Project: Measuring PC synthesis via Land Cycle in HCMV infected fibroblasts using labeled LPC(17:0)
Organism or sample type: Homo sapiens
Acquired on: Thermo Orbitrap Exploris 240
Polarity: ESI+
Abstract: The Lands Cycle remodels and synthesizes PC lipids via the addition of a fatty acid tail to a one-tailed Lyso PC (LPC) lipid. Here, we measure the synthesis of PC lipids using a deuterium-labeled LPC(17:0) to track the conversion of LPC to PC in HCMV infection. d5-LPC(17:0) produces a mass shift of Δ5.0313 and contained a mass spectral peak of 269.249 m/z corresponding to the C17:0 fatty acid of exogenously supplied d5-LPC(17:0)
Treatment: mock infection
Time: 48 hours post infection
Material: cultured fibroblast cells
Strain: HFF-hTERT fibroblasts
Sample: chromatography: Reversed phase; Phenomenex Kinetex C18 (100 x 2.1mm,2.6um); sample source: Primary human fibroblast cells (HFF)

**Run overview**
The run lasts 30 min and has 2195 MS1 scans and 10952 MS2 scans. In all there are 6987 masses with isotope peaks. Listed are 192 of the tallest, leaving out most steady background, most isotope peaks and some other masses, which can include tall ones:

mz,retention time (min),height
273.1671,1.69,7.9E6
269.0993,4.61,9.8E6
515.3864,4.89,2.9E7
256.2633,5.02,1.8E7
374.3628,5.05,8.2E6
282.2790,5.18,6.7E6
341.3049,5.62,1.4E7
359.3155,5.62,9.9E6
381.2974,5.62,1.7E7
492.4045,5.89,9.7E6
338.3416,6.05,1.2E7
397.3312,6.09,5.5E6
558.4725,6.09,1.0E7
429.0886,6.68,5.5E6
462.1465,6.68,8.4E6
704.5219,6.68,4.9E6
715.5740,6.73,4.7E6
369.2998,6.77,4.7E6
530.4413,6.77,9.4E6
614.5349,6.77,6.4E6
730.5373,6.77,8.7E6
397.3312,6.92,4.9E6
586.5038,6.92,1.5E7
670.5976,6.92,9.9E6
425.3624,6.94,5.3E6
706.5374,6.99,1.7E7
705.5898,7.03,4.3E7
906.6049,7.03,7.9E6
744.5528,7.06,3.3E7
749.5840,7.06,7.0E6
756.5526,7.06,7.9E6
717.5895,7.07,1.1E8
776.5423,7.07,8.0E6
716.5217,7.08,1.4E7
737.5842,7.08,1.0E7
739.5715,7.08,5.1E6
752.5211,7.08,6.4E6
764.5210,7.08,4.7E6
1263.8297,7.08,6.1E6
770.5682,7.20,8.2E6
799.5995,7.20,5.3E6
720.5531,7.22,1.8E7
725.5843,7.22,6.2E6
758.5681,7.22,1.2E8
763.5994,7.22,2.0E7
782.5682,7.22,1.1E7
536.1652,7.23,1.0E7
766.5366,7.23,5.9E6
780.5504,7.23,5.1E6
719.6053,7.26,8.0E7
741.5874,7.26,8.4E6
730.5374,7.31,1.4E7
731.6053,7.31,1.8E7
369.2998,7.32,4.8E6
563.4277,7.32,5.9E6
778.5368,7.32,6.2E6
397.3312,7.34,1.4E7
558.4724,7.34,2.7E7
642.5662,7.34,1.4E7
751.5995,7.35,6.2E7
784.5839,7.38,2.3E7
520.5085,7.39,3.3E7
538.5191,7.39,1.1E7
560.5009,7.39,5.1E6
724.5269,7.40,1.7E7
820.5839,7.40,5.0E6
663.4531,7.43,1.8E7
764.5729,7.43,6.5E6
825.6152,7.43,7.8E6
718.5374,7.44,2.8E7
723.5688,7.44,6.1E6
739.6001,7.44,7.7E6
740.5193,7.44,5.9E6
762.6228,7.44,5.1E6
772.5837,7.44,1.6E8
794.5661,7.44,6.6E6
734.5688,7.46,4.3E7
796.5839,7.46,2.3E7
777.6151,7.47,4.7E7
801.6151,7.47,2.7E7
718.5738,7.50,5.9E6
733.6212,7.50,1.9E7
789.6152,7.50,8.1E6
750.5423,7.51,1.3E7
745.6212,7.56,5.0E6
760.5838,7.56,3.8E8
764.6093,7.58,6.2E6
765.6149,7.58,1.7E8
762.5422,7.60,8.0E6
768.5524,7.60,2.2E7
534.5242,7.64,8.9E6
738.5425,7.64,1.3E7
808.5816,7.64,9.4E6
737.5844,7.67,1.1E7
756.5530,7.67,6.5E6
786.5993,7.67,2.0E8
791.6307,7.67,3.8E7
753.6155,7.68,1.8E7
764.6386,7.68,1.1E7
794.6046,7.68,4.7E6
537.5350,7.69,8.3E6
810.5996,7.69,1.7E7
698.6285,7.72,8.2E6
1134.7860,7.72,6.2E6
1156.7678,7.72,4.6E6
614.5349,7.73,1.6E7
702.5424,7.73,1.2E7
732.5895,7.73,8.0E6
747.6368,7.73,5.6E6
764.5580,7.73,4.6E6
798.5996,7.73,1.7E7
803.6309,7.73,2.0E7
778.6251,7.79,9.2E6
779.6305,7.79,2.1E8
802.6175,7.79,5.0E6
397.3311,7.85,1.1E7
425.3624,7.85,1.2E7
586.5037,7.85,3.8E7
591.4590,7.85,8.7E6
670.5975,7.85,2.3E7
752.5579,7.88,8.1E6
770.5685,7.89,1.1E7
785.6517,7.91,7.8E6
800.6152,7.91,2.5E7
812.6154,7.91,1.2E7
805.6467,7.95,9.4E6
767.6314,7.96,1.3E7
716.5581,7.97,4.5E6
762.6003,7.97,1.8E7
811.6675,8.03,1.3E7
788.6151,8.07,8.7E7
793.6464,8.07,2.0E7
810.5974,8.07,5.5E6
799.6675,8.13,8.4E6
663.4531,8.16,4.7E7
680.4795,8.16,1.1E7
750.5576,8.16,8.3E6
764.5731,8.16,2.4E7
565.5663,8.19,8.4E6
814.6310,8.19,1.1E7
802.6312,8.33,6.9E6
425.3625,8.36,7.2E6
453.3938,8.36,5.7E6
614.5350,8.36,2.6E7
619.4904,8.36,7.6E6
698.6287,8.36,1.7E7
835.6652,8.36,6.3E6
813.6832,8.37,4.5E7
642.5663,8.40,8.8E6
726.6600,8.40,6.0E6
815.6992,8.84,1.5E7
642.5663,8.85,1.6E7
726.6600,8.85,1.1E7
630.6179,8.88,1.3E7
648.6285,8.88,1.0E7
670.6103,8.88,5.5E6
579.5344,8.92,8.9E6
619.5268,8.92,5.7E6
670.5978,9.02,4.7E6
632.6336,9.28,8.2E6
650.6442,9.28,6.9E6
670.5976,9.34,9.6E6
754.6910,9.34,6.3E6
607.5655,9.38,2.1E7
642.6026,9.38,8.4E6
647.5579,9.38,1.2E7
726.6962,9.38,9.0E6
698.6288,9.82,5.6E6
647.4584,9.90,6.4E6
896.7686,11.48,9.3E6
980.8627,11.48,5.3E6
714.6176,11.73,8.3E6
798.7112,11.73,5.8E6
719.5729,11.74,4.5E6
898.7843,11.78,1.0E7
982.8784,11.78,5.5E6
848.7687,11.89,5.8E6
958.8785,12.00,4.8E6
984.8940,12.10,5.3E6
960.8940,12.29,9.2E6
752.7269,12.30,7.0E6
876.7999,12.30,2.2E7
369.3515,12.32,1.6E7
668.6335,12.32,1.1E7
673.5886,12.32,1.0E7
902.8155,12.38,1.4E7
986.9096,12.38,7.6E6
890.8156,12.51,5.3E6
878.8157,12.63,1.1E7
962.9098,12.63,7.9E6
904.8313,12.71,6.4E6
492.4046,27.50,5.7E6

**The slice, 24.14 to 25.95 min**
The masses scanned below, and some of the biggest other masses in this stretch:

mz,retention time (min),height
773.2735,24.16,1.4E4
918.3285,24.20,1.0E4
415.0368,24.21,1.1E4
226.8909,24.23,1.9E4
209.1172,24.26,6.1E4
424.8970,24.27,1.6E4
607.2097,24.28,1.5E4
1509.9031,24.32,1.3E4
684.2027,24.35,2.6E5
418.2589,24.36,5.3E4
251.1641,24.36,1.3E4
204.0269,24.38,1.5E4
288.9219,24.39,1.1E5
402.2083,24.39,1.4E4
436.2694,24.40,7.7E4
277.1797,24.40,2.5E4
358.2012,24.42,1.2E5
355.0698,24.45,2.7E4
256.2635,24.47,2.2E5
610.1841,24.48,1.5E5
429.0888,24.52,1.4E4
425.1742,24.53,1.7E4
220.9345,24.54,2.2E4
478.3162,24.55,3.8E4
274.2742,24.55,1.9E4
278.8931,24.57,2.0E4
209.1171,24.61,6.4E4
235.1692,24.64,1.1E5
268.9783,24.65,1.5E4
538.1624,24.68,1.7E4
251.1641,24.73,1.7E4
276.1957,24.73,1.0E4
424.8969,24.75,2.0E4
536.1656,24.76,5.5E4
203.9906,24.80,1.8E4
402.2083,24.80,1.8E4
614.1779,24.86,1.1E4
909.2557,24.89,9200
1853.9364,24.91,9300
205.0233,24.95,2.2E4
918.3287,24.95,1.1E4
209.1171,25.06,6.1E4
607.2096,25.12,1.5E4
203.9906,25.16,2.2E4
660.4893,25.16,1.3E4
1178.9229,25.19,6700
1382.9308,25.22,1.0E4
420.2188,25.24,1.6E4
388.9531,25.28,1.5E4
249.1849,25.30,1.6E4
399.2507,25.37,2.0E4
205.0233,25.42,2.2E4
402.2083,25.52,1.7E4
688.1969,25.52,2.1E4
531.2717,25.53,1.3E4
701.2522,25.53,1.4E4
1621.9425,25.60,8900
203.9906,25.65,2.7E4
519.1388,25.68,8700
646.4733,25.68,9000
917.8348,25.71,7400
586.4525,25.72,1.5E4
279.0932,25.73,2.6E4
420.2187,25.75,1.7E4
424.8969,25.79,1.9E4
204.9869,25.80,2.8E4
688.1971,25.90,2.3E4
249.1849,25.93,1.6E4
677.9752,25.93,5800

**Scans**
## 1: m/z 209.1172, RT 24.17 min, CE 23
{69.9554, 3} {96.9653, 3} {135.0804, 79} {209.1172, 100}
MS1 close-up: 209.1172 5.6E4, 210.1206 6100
The ion is C12H17O3+. Estimated probability 0.99.
Possible structures for C12H16O3 [M+H]+ (probability):
- ethyl 2-(4-methoxyphenyl)propanoate, CCOC(=O)C(C)c1ccc(OC)cc1 (0.10)
- other (0.90)
Fragment ions:
- 209.1172: C12H17O3+ precursor
- 135.0804: C9H11O+ (C3H6O2 lost)

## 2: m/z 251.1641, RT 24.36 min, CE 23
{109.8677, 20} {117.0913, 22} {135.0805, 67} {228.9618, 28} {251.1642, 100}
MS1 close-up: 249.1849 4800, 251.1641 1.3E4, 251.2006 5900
The ion is C15H23O3+. Estimated probability 0.97.
Fragment ions:
- 251.1642: C15H23O3+ precursor
- 135.0805: C9H11O+
- 117.0913: C6H13O2+

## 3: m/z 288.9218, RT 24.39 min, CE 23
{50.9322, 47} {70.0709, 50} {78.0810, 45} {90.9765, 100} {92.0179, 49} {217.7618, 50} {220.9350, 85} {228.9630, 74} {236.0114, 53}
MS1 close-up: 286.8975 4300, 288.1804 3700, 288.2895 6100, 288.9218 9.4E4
Reads as inorganic or metal-containing ion. This scan alone may not settle the call. Estimated probability 0.78.

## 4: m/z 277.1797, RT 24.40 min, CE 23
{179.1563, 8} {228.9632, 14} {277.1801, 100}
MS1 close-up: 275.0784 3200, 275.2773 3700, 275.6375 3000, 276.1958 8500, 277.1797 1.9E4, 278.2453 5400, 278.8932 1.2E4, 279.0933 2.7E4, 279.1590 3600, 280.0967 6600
Best ion formula, uncertain: C17H25O3+. This scan alone may not settle the call.

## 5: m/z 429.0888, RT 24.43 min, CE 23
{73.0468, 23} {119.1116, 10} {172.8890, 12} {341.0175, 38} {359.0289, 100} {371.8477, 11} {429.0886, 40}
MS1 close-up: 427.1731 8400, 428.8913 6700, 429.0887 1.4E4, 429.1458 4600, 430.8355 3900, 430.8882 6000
Reads as siloxane background ion. Estimated probability 0.95.

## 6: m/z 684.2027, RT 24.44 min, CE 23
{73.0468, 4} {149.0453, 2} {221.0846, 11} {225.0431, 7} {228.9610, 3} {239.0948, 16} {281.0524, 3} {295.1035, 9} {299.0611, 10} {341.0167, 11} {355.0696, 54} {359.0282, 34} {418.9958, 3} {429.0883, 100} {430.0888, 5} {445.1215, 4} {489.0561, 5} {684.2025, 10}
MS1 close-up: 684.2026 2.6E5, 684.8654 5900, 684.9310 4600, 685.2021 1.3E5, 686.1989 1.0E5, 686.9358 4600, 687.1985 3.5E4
Reads as siloxane background ion. Estimated probability 0.95.

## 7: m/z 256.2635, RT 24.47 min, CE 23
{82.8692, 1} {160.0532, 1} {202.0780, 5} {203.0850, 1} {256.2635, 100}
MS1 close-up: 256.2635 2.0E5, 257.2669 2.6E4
Best ion formula, uncertain: C16H34NO+. This scan alone may not settle the call.

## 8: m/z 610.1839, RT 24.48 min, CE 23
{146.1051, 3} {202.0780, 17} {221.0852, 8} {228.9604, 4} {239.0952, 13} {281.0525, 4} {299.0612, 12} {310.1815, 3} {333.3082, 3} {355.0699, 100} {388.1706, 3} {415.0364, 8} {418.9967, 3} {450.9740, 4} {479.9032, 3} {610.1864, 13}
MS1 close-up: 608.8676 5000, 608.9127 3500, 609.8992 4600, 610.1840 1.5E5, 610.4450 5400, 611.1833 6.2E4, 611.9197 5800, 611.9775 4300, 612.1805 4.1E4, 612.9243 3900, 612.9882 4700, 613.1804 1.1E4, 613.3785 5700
Reads as siloxane background ion. Estimated probability 0.95.

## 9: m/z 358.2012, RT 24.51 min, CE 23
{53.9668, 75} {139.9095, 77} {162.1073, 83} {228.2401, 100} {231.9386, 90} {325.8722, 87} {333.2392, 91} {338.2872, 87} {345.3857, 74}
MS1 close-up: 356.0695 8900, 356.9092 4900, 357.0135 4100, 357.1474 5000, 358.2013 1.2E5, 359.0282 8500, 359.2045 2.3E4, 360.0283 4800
The ion is C21H28NO4+. This scan alone may not settle the call. Some main peaks are unassigned, so the spectrum may be mixed.

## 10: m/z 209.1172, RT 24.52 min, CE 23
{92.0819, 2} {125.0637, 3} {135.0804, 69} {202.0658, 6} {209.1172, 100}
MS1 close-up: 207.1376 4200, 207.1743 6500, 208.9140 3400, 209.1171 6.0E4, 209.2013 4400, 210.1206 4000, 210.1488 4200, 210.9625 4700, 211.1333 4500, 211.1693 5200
The ion is C12H17O3+. Estimated probability 0.95.
Possible structures for C12H16O3 [M+H]+ (probability):
- ethyl 2-(4-methoxyphenyl)propanoate, CCOC(=O)C(C)c1ccc(OC)cc1 (0.13)
- other (0.87)
Fragment ions:
- 209.1172: C12H17O3+ precursor
- 135.0804: C9H11O+ (C3H6O2 lost)

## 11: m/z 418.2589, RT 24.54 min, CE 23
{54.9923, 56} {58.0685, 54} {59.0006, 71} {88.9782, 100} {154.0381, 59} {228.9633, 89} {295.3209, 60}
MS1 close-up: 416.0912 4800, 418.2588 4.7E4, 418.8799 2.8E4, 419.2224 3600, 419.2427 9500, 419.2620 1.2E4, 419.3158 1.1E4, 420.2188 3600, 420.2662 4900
Best ion formula, uncertain: C24H36NO5+. This ion alone may not settle the call. Some main peaks are unassigned, so the spectrum may be mixed.

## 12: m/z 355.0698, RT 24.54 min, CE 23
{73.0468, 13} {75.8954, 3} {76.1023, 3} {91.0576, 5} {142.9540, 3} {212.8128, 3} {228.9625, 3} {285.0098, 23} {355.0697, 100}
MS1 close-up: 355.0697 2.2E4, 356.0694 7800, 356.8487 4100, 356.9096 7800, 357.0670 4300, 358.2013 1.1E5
Reads as siloxane background ion. Estimated probability 0.95.

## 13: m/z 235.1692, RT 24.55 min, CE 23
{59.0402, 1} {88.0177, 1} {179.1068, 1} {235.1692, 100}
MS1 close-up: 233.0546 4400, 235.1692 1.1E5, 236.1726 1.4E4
Best ion formula, uncertain: C15H23O2+.

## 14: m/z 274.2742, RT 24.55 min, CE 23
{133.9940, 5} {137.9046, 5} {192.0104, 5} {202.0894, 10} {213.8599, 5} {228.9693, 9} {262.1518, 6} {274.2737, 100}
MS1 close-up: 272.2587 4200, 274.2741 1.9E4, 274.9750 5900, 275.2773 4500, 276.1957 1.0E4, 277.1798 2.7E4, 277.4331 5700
Best ion formula, uncertain: C16H36NO2+. This scan alone may not settle the call.

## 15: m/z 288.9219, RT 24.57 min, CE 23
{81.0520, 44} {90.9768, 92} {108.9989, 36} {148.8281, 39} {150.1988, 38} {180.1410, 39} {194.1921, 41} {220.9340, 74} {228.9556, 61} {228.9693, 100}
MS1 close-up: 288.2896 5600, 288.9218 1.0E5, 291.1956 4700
Reads as inorganic or metal-containing ion. This scan alone may not settle the call. Estimated probability 0.78.

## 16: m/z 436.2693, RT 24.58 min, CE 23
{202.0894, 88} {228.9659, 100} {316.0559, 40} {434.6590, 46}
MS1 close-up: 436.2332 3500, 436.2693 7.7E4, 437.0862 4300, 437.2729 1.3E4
Best ion formula, uncertain: C24H38NO6+. This scan alone may not settle the call. Some main peaks are unassigned, so the spectrum may be mixed.

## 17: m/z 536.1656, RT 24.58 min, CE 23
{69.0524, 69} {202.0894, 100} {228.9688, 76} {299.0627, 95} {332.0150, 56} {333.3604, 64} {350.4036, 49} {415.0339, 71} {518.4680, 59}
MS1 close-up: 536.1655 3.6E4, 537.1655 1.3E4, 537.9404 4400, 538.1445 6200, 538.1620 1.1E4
Reads as siloxane background ion. This scan alone may not settle the call. Estimated probability 0.93.

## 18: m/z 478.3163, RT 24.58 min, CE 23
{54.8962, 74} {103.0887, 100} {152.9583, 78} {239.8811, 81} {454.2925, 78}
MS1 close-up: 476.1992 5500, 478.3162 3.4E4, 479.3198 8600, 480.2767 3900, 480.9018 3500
Best ion formula, uncertain: C27H44NO6+. This scan alone may not settle the call. Some main peaks are unassigned, so the spectrum may be mixed.

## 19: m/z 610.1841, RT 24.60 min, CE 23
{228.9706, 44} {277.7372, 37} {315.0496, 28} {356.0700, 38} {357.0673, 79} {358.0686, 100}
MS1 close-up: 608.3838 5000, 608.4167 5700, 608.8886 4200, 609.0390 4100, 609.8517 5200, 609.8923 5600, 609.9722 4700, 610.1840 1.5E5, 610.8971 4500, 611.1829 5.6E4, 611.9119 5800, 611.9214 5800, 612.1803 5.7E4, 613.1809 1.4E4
Reads as siloxane background ion. This scan alone may not settle the call. Estimated probability 0.93.

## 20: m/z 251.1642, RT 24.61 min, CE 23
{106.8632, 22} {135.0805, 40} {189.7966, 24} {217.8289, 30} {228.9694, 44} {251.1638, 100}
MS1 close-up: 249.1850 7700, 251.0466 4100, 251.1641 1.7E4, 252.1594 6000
The ion is C15H23O3+. This scan alone may not settle the call.

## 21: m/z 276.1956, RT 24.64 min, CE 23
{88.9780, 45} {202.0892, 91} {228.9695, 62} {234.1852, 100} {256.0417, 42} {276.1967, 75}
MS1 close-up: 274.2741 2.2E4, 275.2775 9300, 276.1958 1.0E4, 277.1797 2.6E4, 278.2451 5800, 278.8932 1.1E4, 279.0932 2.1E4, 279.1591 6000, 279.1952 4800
The ion is C17H26NO2+. Some main peaks are unassigned, so the spectrum may be mixed.

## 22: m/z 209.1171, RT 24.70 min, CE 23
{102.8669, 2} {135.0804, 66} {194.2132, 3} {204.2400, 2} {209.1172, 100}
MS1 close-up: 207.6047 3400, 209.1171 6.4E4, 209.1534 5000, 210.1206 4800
The ion is C12H17O3+. Estimated probability 0.99.
Fragment ions:
- 209.1172: C12H17O3+ precursor
- 135.0804: C9H11O+ (C3H6O2 lost)

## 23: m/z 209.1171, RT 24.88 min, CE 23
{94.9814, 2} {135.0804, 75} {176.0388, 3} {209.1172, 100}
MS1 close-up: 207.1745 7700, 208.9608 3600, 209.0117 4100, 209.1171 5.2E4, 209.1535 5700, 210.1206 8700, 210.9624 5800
The ion is C12H17O3+. Estimated probability 0.99.
Fragment ions:
- 209.1172: C12H17O3+ precursor
- 135.0804: C9H11O+ (C3H6O2 lost)

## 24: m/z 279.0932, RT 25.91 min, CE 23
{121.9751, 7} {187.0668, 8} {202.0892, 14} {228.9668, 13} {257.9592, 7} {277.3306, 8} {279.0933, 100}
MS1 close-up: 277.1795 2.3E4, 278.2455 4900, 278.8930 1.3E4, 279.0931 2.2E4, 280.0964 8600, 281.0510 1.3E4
Best ion formula, uncertain: C18H16OP+. This scan alone may not settle the call.

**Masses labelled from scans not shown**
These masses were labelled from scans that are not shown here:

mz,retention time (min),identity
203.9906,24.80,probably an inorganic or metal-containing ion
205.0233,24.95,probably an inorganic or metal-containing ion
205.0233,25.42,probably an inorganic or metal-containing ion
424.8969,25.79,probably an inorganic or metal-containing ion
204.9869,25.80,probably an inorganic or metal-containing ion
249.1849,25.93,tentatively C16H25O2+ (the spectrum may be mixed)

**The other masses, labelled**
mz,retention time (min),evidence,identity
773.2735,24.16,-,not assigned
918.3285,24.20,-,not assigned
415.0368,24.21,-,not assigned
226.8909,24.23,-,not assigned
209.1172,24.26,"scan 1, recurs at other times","C12H17O3+ (perhaps background, or a peak's tail)"
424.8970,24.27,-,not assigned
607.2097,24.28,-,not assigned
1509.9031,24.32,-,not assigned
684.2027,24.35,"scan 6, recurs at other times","probably a siloxane background ion (perhaps background, or a peak's tail)"
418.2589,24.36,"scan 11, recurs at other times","tentatively C24H36NO5+ (the spectrum may be mixed) (perhaps background, or a peak's tail)"
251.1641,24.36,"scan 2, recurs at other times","C15H23O3+ (perhaps background, or a peak's tail)"
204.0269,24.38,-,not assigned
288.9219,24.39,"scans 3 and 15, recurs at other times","probably an inorganic or metal-containing ion (perhaps background, or a peak's tail)"
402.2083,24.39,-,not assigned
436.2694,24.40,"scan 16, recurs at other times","tentatively C24H38NO6+ (the spectrum may be mixed) (perhaps background, or a peak's tail)"
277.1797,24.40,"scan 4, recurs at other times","tentatively C17H25O3+ (perhaps background, or a peak's tail)"
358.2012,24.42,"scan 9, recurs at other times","probably C21H28NO4+ (the spectrum may be mixed) (perhaps background, or a peak's tail)"
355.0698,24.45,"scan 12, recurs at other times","probably a siloxane background ion (perhaps background, or a peak's tail)"
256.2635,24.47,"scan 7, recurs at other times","tentatively C16H34NO+ (perhaps background, or a peak's tail)"
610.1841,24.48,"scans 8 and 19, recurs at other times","probably a siloxane background ion (perhaps background, or a peak's tail)"
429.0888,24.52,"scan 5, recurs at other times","probably a siloxane background ion (perhaps background, or a peak's tail)"
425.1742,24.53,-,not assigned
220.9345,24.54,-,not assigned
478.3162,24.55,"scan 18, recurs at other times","tentatively C27H44NO6+ (the spectrum may be mixed) (perhaps background, or a peak's tail)"
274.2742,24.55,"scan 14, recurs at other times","tentatively C16H36NO2+ (perhaps background, or a peak's tail)"
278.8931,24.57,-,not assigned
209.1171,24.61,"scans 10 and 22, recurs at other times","C12H17O3+ (perhaps background, or a peak's tail)"
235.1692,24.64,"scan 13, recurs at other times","tentatively C15H23O2+ (perhaps background, or a peak's tail)"
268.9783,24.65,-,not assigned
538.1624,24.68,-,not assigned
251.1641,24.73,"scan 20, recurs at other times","probably C15H23O3+ (perhaps background, or a peak's tail)"
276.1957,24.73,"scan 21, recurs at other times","probably C17H26NO2+ (the spectrum may be mixed) (perhaps background, or a peak's tail)"
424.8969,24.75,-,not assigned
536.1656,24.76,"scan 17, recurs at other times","probably a siloxane background ion (perhaps background, or a peak's tail)"
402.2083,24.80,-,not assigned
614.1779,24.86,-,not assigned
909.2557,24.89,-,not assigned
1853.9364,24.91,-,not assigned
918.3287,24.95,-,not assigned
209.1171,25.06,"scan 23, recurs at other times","C12H17O3+ (perhaps background, or a peak's tail)"
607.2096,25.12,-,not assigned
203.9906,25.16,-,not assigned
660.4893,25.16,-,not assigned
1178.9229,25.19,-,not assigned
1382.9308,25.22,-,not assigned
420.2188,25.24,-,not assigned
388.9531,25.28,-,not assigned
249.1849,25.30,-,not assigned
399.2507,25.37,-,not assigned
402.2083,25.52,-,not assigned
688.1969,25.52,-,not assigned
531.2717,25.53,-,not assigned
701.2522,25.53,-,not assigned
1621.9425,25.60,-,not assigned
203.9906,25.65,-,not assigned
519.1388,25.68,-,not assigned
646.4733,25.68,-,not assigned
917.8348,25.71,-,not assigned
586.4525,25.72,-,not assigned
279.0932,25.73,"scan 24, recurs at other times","tentatively C18H16OP+ (perhaps background, or a peak's tail)"
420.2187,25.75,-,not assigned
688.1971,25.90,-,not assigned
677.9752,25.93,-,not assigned